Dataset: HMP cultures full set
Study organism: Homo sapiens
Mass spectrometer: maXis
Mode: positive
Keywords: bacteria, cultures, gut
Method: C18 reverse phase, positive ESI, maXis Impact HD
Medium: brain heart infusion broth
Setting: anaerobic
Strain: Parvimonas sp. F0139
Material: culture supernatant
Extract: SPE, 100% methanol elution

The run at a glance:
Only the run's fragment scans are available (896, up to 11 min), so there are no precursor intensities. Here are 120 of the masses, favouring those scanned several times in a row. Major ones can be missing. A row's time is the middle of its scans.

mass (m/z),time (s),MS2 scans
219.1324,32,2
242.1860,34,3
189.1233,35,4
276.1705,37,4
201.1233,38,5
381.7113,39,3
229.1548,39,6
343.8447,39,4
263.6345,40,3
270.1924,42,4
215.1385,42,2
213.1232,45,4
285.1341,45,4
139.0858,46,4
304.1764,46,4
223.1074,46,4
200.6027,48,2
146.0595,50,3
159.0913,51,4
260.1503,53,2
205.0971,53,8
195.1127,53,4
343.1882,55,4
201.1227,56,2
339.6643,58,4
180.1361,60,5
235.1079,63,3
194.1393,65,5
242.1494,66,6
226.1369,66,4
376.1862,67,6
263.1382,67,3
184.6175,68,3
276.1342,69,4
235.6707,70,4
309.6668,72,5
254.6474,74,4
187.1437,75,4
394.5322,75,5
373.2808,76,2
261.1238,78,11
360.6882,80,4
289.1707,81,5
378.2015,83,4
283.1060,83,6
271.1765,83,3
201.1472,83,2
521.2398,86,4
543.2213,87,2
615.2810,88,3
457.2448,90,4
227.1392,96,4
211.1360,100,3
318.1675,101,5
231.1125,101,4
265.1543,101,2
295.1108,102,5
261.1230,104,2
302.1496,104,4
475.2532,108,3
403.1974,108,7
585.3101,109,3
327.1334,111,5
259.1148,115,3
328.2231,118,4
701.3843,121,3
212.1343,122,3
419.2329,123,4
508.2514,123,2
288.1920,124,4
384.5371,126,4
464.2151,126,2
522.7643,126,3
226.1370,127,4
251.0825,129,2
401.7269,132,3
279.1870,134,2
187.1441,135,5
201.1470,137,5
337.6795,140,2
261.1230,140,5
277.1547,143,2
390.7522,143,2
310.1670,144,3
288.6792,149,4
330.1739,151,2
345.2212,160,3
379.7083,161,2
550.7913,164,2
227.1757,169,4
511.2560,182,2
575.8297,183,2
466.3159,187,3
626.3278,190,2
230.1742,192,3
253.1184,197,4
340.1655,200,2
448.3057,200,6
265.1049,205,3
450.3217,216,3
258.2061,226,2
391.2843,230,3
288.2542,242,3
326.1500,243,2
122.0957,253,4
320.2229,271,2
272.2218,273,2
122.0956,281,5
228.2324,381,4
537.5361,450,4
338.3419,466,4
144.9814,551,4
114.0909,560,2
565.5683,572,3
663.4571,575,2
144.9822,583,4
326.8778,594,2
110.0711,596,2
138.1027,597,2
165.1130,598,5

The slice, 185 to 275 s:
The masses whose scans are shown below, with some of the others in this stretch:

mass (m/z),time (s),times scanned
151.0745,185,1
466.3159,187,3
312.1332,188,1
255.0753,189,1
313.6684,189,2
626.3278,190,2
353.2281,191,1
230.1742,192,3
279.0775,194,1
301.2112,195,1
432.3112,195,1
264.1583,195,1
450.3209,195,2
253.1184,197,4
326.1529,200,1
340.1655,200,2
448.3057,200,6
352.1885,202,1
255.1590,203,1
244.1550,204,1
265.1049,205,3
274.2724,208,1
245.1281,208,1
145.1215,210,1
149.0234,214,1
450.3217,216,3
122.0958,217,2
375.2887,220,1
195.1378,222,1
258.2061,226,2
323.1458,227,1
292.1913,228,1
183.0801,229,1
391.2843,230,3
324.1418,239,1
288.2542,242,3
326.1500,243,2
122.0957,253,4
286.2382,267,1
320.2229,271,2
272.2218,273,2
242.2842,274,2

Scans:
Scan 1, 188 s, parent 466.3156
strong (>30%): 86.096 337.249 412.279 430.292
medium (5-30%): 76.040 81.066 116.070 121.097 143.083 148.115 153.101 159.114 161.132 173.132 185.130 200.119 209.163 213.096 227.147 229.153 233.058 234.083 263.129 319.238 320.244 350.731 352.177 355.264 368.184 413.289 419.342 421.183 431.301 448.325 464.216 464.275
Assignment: C26H44NO6+; most likely C26H43NO6 as [M+H]+. No structure assigned. Class: Steroids and steroid derivatives.
Peak assignments: 431.301: C26H41NO4+•; 430.292: C26H40NO4+ (2 H2O lost); 413.289: C23H41O6+ (C3H3N lost); 412.279: C23H40O6+•; 355.264: C24H35O2+; 352.177: C18H26NO6+; 320.244: C16H34NO5+; 200.119: C14H16O+•; 173.132: C13H17+; 161.132: C12H17+; 116.070: C5H10NO2+; 86.096: C5H12N+
Possible structures for C26H43NO6 [M+H]+ (probability): glycohyocholic acid, CC(CCC(=O)NCC(=O)O)C1CCC2C3C(O)C(O)C4CC(O)CCC4(C)C3CCC12C 7%; CC(CCC(=O)NCC(=O)O)C1CCC2C3(O)CCC4CC(O)CCC4(C)C3CC(O)C12C 5%; not listed 88%

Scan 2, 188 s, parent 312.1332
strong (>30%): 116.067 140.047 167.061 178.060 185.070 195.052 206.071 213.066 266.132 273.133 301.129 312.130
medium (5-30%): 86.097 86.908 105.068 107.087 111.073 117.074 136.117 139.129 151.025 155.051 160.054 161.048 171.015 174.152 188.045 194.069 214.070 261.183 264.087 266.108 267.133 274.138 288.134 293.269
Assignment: C17H18N3O3+; most likely C17H17N3O3 as [M+H]+. No structure assigned.

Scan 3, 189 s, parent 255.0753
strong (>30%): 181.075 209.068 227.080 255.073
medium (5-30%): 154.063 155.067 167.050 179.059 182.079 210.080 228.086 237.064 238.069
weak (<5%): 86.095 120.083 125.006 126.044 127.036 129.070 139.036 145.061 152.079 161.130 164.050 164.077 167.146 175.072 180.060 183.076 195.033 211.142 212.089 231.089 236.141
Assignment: Neutral losses: H2O to 237.064, CO to 227.080, CH2O2 to 209.068, C2H2O3 to 181.075.

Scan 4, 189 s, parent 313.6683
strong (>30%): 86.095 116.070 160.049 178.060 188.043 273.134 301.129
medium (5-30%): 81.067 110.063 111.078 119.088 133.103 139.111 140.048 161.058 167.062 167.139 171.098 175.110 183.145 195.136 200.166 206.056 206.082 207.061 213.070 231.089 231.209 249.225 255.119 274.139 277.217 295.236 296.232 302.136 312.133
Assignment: Small ions: 86.095 C5H12N+. Often a marker: 86.095 (leucine or isoleucine immonium); isomers are possible.

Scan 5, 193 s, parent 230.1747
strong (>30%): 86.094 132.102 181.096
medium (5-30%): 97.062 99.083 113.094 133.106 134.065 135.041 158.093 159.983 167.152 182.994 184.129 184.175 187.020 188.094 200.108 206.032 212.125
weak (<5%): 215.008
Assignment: Composition C12H24NO3+; not identified further. This scan alone may not settle the call. Some main peaks are unassigned, so the spectrum may be mixed.

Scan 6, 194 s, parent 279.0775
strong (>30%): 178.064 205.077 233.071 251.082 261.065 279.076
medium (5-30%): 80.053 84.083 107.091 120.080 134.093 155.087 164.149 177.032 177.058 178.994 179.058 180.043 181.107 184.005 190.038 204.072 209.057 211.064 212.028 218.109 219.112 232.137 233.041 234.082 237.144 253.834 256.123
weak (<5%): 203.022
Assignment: C16H11N2O3+; most likely C16H10N2O3 as [M+H]+. No structure assigned. This scan alone may not settle the call.
Peak assignments: 279.076: precursor; 261.065: C16H9N2O2+ (H2O lost); 251.082: C15H11N2O2+ (CO lost); 233.071: C15H9N2O+ (CH2O2 lost); 178.064: C13H8N+; 177.058: C13H7N+•

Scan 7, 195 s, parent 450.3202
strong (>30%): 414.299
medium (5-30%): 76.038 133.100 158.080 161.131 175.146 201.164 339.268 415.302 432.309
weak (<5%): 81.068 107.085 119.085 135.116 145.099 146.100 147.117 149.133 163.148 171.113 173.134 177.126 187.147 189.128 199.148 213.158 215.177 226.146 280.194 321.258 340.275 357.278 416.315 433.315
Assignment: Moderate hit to Glycoursodeoxycholic acid, CC(CCC(=O)NCC(=O)O)C1CCC2C3C(O)CC4CC(O)CCC4(C)C3CCC12C; C26H43NO5 as [M+H]+. The formula is firmer than the structure. Could also be glycodeoxycholic acid (CC(CCC(=O)NCC(=O)O)C1CCC2C3CCC4CC(O)CCC4(C)C3CC(O)C12C).
Peak assignments: 432.309: C26H42NO4+ (H2O lost); 414.299: C26H40NO3+ (2 H2O lost); 339.268: C24H35O+; 321.258: C24H33+; 215.177: C16H23+; 201.164: C15H21+; 199.148: C15H19+; 187.147: C14H19+; 177.126: C12H17O+; 163.148: C12H19+; 161.131: C12H17+; 158.080: C7H12NO3+; 147.117: C11H15+; 135.116: C10H15+

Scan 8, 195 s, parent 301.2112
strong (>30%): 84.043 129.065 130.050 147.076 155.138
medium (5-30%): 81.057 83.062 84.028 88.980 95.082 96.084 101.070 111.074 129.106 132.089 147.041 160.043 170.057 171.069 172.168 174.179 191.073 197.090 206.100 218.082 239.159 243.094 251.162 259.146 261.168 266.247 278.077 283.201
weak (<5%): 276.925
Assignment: [M+H]+ of C15H28N2O4; probably Gln-C10:0, CCCCCCCCCC(=O)NC(CCC(N)=O)C(=O)O or a near isomer. Class: Carboxylic acids and derivatives.
Peak assignments: 283.201: C15H27N2O3+ (H2O lost); 170.057: C8H10O4+•; 147.076: C5H11N2O3+; 130.050: C5H8NO3+; 129.065: C5H9N2O2+; 101.070: C4H9N2O+
Possible structures for C15H28N2O4 [M+H]+ (probability): Gln-C10:0, CCCCCCCCCC(=O)NC(CCC(N)=O)C(=O)O 22%; not listed 78%

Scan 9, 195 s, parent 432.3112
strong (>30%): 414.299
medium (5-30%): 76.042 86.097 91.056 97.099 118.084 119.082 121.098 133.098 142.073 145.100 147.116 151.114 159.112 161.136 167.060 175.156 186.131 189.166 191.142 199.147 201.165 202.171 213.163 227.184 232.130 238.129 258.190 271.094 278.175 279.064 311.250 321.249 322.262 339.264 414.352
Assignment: Appears at about the same time as scan 7, and together they fit one molecule, C26H43NO5, as [M+H]+ there and [M+H-H2O]+ here. So this ion is probably C26H42NO4+.
Peak assignments: 414.299: C26H40NO3+ (H2O lost); 278.175: C16H24NO3+; 213.163: C16H21+; 202.171: C15H22+•; 199.147: C15H19+; 191.142: C13H19O+; 147.116: C11H15+; 145.100: C11H13+; 86.097: C5H12N+

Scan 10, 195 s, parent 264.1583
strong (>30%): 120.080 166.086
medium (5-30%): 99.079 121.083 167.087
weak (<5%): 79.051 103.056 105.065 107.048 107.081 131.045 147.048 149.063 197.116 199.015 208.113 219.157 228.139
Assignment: C15H22NO3+; most likely C15H21NO3 as [M+H]+. No structure assigned. This scan alone may not settle the call.
Peak assignments: 166.086: C9H12NO2+ (C6H10O lost)
Possible structures for C15H21NO3 [M+H]+ (probability): Phe-C6:0, CCCCCC(=O)NC(Cc1ccccc1)C(=O)O 19%; 2-(4-methylpentanoylamino)-3-phenylpropanoic acid, CC(C)CCC(=O)NC(Cc1ccccc1)C(=O)O 12%; not listed 69%

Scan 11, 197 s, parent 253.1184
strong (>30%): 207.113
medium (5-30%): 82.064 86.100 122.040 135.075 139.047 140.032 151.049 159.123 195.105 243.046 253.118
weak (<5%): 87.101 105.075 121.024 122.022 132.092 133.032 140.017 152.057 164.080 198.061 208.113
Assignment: C12H17N2O4+; most likely C12H16N2O4 as [M+H]+. No structure assigned. Class: Carboxylic acids and derivatives.
Peak assignments: 253.118: precursor; 207.113: C11H15N2O2+ (CH2O2 lost); 151.049: C7H7N2O2+; 135.075: C4H11N2O3+; 121.024: C2H5N2O4+; 82.064: C5H8N+

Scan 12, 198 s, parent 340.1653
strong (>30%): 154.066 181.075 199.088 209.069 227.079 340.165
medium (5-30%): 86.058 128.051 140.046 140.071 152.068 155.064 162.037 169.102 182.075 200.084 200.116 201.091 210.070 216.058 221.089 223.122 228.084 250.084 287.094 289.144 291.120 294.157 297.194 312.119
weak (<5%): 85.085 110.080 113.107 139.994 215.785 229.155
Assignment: C19H22N3O3+; most likely C19H21N3O3 as [M+H]+. No structure assigned. This scan alone may not settle the call.
Peak assignments: 340.165: precursor; 250.084: C16H12NO2+ (C3H10N2O lost); 227.079: C13H11N2O2+; 223.122: C15H15N2+; 209.069: C13H9N2O+; 181.075: C12H9N2+; 113.107: C6H13N2+

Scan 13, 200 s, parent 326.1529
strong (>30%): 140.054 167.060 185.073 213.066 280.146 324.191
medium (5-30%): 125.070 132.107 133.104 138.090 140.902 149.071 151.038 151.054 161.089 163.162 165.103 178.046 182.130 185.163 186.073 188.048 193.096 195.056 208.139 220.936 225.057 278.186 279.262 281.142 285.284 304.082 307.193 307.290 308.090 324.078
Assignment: Neutral losses: CH2O2 to 280.146. Tentative formulas, best first: C15H24N3O3S+, score 0.38.

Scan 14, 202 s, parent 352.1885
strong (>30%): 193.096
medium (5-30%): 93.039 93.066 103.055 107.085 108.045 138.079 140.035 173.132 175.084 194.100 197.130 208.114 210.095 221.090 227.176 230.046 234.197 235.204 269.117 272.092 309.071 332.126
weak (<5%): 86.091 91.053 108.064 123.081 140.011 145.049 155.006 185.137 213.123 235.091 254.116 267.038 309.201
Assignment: Small ions: 173.132 C13H17+, 140.035 C6H6NO3+, 108.045 C6H6NO+, 107.085 C8H11+.

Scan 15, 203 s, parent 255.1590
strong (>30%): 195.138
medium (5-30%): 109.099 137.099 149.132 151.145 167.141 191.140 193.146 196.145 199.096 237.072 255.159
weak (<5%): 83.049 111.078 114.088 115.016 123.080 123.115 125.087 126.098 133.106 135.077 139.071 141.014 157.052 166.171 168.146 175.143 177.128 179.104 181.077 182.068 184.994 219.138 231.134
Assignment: C14H23O4+; most likely C14H22O4 as [M+H]+. No structure assigned. This scan alone may not settle the call.
Peak assignments: 255.159: precursor; 199.096: C10H15O4+ (C4H8 lost); 195.138: C12H19O2+ (C2H4O2 lost); 167.141: C11H19O+ (C3H4O3 lost); 149.132: C11H17+; 123.080: C8H11O+; 83.049: C5H7O+

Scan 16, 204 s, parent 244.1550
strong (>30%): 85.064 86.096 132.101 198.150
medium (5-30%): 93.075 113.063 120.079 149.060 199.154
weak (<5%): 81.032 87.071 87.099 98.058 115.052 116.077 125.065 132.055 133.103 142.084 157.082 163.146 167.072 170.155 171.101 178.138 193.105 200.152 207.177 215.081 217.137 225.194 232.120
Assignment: Composition C12H22NO4+; not identified further. Class: Carboxylic acids and derivatives. This scan alone may not settle the call.
Peak assignments: 149.060: C9H9O2+; 132.101: C6H14NO2+; 86.096: C5H12N+; 85.064: C5H9O+

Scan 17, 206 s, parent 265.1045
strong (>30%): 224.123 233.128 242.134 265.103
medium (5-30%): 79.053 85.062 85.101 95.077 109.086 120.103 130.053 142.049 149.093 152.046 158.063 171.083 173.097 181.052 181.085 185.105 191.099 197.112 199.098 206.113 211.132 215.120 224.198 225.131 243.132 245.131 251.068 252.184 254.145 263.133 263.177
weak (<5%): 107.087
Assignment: Small ions: 142.049 C6H8NO3+, 85.101 C6H13+.

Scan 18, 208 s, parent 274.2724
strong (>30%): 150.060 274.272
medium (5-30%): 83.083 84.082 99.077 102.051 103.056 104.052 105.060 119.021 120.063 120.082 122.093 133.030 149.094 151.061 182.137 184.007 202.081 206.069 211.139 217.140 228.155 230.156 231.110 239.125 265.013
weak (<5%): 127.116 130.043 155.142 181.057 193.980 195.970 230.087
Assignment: Ion formula probably C16H36NO2+. This scan alone may not settle the call.

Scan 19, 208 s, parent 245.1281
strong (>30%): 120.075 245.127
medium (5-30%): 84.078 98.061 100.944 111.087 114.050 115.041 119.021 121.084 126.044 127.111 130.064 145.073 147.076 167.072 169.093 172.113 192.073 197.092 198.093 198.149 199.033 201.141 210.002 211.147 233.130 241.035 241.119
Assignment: C14H17N2O2+; most likely C14H16N2O2 as [M+H]+. No structure assigned.

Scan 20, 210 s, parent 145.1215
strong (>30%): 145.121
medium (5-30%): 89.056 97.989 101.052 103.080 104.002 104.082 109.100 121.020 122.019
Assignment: Ion formula probably C8H17O2+.

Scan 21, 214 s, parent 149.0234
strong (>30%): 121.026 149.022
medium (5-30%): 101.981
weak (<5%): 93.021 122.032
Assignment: Ion formula probably C8H5O3+. This scan alone may not settle the call.

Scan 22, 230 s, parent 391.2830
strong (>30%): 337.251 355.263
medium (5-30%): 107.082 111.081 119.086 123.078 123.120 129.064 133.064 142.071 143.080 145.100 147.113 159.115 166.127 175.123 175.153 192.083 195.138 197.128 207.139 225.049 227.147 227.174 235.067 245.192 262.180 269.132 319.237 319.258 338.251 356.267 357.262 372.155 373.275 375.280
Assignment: Composition C24H39O4+; not identified further. Class: Steroids and steroid derivatives.
Peak assignments: 373.275: C24H37O3+ (H2O lost); 355.263: C24H35O2+ (2 H2O lost); 337.251: C24H33O+ (3 H2O lost); 195.138: C12H19O2+; 145.100: C11H13+; 133.064: C9H9O+

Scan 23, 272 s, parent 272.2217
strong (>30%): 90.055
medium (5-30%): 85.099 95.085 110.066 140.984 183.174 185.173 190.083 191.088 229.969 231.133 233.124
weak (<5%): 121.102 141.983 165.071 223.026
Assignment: C15H30NO3+; most likely C15H29NO3 as [M+H]+. No structure assigned. Class: Carboxylic acids and derivatives.
Peak assignments: 183.174: C12H23O+ (C3H7NO2 lost); 95.085: C7H11+; 90.055: C3H8NO2+
Possible structures for C15H29NO3 [M+H]+ (probability): 2-(dodecanoylamino)propanoic acid, CCCCCCCCCCCC(=O)NC(C)C(=O)O 11%; N-Dodecanoyl-N-methylglycine, CCCCCCCCCCCC(=O)N(C)CC(=O)O 8%; not listed 81%

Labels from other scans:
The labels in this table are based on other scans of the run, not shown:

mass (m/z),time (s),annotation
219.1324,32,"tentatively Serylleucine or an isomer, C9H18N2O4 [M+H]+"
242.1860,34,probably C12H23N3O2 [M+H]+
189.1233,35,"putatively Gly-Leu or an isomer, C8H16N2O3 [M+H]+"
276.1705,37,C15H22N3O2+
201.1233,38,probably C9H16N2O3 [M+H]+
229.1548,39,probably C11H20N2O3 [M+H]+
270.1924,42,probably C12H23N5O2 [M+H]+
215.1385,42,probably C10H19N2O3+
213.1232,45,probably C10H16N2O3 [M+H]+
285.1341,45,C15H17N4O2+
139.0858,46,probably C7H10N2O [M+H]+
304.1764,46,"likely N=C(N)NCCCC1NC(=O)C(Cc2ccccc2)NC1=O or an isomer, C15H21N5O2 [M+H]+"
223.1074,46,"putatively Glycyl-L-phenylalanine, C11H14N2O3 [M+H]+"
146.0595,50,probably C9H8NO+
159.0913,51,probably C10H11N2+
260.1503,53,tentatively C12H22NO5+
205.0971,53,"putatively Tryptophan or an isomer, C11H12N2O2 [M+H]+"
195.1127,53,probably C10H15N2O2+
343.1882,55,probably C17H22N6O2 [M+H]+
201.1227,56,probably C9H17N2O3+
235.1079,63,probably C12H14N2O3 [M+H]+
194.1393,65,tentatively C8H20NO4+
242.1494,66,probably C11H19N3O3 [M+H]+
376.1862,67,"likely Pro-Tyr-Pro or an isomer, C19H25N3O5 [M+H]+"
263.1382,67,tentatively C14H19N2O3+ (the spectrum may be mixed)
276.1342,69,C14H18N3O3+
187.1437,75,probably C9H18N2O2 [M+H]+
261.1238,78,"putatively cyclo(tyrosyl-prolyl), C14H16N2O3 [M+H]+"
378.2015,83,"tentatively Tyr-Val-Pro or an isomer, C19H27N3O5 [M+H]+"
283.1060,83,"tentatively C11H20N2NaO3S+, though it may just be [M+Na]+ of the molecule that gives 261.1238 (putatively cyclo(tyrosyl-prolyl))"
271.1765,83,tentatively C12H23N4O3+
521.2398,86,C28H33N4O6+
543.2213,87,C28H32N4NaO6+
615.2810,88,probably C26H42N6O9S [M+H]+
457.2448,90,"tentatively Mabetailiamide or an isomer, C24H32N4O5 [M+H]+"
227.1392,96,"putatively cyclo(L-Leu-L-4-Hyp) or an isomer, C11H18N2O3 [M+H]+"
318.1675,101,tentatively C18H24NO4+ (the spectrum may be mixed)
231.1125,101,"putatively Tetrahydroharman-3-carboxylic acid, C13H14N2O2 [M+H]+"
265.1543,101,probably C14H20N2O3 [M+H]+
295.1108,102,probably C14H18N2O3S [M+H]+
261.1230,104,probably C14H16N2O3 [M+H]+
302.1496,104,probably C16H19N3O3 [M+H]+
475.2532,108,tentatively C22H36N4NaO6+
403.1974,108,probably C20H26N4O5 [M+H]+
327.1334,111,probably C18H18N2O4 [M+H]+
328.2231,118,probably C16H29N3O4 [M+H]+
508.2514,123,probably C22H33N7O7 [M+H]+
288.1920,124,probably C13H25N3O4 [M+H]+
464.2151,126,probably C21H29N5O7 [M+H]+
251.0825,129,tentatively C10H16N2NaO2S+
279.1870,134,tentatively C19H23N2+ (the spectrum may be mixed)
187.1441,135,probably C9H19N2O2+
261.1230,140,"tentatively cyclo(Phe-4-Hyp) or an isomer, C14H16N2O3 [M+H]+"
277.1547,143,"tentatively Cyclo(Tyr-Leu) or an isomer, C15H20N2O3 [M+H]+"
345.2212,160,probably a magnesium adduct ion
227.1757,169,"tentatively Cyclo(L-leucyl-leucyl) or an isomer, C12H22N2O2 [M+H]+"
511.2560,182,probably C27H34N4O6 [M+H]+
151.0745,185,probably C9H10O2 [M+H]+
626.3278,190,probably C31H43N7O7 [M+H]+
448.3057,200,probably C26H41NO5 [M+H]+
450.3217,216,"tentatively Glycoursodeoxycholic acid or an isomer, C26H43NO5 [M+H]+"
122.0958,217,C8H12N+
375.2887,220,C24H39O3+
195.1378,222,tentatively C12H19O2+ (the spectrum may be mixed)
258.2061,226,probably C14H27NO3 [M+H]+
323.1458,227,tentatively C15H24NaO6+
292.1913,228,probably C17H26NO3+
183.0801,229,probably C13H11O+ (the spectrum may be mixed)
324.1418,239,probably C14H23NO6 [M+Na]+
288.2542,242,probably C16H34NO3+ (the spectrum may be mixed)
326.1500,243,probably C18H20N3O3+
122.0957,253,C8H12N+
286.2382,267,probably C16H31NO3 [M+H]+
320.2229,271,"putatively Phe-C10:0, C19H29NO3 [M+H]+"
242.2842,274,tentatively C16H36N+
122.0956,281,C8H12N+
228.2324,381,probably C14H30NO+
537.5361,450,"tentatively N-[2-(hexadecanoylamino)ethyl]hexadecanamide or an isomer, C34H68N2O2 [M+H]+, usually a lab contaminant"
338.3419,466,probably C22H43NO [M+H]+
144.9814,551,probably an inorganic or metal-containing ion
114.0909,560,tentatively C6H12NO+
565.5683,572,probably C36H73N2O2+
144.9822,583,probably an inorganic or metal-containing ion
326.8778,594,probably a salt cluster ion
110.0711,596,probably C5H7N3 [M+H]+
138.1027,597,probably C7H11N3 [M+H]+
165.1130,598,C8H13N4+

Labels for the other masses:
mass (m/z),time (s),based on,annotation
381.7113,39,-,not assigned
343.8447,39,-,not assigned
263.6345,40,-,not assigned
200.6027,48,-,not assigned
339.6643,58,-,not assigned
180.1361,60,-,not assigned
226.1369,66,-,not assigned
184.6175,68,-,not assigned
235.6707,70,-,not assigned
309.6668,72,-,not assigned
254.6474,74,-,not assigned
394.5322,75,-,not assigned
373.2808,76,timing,probably [2M+H]+ of the molecule that gives 187.1437 (C9H18N2O2)
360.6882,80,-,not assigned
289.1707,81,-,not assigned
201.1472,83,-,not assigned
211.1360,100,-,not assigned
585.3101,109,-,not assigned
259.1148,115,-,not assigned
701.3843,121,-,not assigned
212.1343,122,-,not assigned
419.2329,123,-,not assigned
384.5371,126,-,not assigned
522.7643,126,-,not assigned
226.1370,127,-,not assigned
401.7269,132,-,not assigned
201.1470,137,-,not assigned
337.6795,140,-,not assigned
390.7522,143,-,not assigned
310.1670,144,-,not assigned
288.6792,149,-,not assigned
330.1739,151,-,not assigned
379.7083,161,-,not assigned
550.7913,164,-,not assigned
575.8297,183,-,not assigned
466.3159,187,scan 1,probably C26H43NO6 [M+H]+
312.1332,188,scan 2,probably C17H17N3O3 [M+H]+
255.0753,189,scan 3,not assigned
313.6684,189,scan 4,not assigned
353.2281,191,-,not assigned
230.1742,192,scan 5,probably C12H24NO3+ (the spectrum may be mixed)
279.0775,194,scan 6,probably C16H10N2O3 [M+H]+
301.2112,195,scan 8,"likely Gln-C10:0 or an isomer, C15H28N2O4 [M+H]+"
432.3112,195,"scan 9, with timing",probably [M+H-H2O]+ of the molecule that gives 450.3209 (tentatively Glycoursodeoxycholic acid or an isomer)
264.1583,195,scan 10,probably C15H21NO3 [M+H]+
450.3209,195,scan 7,"tentatively Glycoursodeoxycholic acid or an isomer, C26H43NO5 [M+H]+"
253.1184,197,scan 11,probably C12H16N2O4 [M+H]+
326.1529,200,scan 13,not assigned
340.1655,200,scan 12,probably C19H21N3O3 [M+H]+
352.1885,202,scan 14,not assigned
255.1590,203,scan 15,probably C14H22O4 [M+H]+
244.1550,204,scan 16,probably C12H22NO4+
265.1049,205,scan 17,not assigned
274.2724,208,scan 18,tentatively C16H36NO2+
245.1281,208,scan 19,probably C14H16N2O2 [M+H]+
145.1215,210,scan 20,tentatively C8H17O2+
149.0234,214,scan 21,tentatively C8H5O3+
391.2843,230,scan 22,C24H39O4+
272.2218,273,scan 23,probably C15H29NO3 [M+H]+
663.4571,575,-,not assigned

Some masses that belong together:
- At 75 s, 2 masses probably come from one molecule, C9H18N2O2: 187.1437 [M+H]+ and 373.2808 [2M+H]+.
- At 195 s, 2 masses probably come from one molecule, tentatively Glycoursodeoxycholic acid or an isomer (C26H43NO5): 450.3209 [M+H]+ and 432.3112 [M+H-H2O]+.